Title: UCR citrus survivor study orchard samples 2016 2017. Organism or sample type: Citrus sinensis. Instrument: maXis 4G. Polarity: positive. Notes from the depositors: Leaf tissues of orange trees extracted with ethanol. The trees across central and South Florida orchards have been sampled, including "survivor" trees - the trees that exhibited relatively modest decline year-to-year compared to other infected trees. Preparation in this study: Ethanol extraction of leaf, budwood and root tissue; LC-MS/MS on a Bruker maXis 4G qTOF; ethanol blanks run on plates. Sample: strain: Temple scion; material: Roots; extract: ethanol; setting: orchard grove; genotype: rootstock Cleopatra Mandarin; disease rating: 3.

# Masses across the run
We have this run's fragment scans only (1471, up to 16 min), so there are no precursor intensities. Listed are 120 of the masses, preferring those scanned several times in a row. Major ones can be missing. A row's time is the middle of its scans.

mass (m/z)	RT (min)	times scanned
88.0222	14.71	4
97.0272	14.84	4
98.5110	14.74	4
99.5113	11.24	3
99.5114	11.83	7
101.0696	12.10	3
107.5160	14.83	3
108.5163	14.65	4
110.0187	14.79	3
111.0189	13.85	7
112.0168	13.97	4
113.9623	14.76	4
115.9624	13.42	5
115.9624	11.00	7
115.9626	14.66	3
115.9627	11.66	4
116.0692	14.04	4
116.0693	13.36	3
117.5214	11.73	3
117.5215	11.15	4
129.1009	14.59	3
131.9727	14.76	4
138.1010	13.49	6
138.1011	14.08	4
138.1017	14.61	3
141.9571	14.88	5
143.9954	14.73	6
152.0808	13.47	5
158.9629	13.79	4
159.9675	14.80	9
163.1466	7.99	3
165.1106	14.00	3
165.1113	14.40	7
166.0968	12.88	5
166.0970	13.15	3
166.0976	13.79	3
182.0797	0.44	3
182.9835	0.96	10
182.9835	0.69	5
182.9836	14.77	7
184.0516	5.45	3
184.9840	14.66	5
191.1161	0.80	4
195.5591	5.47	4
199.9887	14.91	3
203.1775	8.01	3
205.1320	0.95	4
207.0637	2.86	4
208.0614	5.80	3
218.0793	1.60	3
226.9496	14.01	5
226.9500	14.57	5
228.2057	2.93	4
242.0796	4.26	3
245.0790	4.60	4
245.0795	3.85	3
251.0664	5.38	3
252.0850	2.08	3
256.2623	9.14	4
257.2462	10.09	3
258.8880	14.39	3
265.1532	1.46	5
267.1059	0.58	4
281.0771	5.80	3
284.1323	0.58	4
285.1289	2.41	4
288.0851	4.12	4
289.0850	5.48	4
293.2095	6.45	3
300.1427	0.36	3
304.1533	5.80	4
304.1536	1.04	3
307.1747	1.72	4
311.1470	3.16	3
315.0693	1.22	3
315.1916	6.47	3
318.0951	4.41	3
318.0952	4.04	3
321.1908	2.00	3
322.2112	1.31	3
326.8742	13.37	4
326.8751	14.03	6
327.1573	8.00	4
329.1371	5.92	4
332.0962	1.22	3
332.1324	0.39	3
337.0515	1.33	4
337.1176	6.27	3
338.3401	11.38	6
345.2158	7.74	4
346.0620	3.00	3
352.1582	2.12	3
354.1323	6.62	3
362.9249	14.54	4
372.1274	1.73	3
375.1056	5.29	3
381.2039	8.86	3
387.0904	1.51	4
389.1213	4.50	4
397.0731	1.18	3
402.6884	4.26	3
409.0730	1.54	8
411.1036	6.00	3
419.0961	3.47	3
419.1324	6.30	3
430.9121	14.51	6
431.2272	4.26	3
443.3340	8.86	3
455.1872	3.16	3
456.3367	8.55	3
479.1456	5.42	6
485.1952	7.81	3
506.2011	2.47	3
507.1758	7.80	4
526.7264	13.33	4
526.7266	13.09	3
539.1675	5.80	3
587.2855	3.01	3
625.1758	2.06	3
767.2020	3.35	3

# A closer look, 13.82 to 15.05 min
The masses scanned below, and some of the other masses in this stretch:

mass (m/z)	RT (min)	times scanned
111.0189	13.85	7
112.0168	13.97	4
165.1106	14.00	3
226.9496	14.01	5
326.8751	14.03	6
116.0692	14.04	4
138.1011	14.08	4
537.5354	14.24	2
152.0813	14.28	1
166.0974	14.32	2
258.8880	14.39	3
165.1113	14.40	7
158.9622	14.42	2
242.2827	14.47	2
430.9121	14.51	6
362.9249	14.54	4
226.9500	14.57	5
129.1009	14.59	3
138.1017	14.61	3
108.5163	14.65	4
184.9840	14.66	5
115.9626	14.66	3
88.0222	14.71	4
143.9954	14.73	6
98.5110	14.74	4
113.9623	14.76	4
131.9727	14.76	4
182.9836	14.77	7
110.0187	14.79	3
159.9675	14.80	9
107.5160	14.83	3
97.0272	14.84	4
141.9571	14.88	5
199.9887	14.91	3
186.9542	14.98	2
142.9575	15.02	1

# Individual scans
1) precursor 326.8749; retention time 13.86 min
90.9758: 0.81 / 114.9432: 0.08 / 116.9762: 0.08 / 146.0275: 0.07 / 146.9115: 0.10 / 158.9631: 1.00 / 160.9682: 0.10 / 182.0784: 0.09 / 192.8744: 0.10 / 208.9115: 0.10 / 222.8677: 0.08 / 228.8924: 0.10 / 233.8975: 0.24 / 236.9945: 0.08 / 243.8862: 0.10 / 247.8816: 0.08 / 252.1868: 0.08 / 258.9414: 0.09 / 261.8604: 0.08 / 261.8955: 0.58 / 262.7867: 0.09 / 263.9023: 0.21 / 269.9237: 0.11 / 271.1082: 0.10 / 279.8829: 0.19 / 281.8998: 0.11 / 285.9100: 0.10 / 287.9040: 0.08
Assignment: Reads as salt cluster ion (C2H6O6Cl2Na4K+). This scan alone may not settle the call. Estimated probability 0.93.

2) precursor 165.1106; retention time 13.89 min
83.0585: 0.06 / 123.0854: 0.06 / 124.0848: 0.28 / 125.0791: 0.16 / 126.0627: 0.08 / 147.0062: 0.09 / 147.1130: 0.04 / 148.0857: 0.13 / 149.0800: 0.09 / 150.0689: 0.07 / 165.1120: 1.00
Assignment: Ion formula probably C6H14N4Na+. This spectrum alone may not be enough to confirm it. Estimated probability 0.61.
Annotated peaks: 83.0585: C2H8N2Na+ (loss of C4H6N2) | 124.0848: C4H11N3Na+ (loss of C2H3N) | 148.0857: C6H11N3Na+ (loss of NH3) | 149.0800: C5H10N4Na+ (loss of CH4) | 165.1120: precursor

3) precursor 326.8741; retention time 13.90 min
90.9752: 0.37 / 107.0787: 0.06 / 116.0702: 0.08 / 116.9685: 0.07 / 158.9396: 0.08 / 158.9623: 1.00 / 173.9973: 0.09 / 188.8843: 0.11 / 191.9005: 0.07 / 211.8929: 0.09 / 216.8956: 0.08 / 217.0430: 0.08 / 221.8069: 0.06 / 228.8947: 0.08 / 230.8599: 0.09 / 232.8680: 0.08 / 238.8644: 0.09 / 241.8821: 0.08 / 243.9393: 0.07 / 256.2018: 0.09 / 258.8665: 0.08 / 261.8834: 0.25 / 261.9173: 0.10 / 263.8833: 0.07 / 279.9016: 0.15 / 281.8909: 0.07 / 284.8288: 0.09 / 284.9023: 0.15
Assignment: Reads as salt cluster ion (C2H6O6Cl2Na4K+). This scan alone may not settle the call. Estimated probability 0.92.

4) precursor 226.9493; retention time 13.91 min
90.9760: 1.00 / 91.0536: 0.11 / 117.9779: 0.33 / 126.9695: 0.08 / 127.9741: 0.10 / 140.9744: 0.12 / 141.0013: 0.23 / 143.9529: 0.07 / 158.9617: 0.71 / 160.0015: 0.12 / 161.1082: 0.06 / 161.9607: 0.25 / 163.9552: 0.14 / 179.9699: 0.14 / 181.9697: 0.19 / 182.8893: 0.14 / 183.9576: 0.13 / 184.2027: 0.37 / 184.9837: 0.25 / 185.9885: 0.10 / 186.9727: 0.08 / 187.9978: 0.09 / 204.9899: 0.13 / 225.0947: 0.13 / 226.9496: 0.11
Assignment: Likely salt cluster ion. This scan alone may not settle the call. Estimated probability 0.75.

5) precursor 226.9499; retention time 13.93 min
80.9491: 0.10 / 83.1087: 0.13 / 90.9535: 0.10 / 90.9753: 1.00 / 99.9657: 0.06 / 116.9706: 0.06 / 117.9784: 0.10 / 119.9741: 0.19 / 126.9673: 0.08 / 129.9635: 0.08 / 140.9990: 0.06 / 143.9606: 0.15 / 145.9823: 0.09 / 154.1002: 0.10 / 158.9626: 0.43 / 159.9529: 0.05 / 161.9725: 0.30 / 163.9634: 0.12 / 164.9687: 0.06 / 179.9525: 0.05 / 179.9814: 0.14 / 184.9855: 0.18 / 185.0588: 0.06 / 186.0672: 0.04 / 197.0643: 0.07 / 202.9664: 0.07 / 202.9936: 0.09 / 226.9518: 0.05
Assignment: Likely salt cluster ion. This scan alone may not settle the call. Estimated probability 0.76.

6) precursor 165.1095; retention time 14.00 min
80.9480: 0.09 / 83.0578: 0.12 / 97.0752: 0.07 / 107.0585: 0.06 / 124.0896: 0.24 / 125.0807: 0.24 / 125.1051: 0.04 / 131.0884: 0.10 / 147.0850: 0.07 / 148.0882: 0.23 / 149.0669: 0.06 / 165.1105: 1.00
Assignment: Ion formula probably C6H14N4Na+. This spectrum alone may not be enough to confirm it.

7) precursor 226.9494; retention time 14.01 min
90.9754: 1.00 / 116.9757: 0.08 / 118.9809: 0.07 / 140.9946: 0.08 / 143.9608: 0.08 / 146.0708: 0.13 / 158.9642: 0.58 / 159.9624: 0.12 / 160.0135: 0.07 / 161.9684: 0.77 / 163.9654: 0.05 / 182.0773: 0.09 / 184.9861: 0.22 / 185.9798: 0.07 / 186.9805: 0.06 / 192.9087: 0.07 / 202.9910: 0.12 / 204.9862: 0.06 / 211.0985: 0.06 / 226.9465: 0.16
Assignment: Likely salt cluster ion. Estimated probability 0.80.

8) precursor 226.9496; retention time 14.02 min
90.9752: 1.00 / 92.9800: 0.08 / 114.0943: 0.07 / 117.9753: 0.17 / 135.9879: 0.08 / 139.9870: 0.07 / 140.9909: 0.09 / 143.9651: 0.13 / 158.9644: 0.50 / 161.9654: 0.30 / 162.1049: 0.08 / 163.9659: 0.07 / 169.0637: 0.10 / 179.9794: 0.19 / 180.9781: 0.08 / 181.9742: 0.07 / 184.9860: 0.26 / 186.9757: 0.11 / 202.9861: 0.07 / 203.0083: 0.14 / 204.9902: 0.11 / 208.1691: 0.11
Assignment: Likely salt cluster ion. Estimated probability 0.80.

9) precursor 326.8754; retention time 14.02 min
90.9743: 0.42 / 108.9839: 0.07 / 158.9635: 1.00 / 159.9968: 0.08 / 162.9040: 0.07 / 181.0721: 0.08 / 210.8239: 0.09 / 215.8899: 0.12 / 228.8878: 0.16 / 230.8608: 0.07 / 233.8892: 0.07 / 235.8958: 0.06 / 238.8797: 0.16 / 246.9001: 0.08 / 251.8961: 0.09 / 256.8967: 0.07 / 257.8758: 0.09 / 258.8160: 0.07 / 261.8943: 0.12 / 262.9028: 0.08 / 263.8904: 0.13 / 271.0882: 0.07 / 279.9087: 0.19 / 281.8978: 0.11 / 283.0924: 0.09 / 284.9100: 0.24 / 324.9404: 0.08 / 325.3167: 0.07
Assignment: Likely inorganic or metal-containing ion. This scan alone may not settle the call. Estimated probability 0.77.

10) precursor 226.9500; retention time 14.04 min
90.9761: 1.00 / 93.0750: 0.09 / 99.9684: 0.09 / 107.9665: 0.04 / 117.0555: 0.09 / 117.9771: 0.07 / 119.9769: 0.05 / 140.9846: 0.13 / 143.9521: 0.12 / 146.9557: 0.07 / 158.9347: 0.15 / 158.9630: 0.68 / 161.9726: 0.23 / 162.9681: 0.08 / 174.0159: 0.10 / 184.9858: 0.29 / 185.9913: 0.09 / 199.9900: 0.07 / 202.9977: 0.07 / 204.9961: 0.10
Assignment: Likely salt cluster ion. Estimated probability 0.80.

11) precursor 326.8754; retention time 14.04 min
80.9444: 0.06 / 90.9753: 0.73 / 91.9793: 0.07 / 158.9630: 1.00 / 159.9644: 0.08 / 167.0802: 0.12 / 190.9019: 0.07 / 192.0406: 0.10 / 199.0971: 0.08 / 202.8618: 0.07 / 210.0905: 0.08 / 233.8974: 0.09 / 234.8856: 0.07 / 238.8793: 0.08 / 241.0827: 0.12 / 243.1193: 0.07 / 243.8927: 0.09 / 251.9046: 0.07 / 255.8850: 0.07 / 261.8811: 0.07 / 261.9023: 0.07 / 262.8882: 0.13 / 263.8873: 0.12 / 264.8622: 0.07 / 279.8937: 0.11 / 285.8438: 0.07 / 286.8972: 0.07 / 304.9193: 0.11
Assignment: Likely inorganic or metal-containing ion. This scan alone may not settle the call. Estimated probability 0.76.

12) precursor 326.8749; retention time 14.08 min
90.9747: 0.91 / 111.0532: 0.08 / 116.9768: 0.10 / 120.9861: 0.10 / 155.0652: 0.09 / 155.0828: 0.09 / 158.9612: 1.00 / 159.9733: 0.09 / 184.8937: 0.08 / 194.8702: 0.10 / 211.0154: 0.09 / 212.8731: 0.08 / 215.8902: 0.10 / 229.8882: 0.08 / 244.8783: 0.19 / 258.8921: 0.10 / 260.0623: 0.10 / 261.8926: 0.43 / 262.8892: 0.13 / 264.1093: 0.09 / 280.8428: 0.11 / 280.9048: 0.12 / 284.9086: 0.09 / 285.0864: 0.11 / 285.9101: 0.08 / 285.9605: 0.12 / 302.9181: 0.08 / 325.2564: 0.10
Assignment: Likely inorganic or metal-containing ion. This scan alone may not settle the call. Estimated probability 0.76.

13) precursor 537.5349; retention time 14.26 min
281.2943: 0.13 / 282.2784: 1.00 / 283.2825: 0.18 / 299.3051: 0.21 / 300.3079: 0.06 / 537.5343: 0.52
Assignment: [M+H]+ of C34H68N2O2; a weak lead is N-[2-(hexadecanoylamino)ethyl]hexadecanamide, CCCCCCCCCCCCCCCC(=O)NCCNC(=O)CCCCCCCCCCCCCCC or something close to it. Estimated probability 0.68. Class: Fatty Acyls.
Annotated peaks: 281.2943: C18H37N2+ | 282.2784: C18H36NO+ | 299.3051: C18H39N2O+ | 537.5343: precursor

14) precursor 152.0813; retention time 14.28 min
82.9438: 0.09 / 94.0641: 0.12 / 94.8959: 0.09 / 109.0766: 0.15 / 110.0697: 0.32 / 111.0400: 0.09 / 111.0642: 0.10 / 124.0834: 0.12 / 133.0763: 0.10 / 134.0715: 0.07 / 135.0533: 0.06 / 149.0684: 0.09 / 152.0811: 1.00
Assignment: C7H10N3O+; most likely C7H9N3O as [M+H]+. No structure assigned.

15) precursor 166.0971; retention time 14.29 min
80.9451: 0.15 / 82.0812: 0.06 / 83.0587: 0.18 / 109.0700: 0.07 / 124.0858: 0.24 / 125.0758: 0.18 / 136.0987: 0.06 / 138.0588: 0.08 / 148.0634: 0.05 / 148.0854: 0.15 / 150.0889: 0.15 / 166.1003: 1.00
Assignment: Mass differences fit H2O to 148.0854, C2H2O to 124.0858. No confident formula. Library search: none.

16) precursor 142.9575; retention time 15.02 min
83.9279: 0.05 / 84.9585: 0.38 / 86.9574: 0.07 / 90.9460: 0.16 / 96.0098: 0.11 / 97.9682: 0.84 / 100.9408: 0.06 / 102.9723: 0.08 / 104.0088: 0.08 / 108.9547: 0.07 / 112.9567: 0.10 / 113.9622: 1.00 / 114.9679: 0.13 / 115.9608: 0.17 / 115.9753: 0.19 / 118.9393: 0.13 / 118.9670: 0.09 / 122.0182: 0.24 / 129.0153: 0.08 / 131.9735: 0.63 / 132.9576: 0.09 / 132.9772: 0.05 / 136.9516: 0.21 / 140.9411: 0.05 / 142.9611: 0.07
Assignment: Likely inorganic or metal-containing ion. Estimated probability 0.80.

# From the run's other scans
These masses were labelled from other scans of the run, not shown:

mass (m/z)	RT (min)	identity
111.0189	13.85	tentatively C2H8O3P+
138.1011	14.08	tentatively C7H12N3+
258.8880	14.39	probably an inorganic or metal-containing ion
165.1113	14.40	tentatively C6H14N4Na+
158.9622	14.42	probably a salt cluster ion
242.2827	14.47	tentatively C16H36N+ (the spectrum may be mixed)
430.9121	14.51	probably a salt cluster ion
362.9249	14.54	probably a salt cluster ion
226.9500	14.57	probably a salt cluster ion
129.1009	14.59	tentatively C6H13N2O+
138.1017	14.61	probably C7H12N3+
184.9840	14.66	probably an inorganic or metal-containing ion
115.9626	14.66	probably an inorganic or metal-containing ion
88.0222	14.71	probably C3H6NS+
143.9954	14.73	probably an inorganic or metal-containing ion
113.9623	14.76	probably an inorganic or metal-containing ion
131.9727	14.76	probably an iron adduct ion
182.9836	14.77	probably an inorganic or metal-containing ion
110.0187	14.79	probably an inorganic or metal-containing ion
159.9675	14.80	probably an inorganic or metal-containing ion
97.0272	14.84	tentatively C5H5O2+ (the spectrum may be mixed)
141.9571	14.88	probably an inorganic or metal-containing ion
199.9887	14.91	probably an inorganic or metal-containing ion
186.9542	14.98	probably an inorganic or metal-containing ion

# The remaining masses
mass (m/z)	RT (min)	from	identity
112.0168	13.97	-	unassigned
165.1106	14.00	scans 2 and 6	tentatively C6H14N4Na+
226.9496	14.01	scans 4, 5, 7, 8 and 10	probably a salt cluster ion
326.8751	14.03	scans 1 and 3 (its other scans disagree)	probably a salt cluster ion
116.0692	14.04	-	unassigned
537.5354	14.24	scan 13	tentatively N-[2-(hexadecanoylamino)ethyl]hexadecanamide or an isomer, C34H68N2O2 [M+H]+, usually a lab contaminant
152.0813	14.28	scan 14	probably C7H9N3O [M+H]+
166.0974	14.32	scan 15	unassigned
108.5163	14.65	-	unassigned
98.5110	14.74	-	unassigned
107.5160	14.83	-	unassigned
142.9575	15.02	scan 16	probably an inorganic or metal-containing ion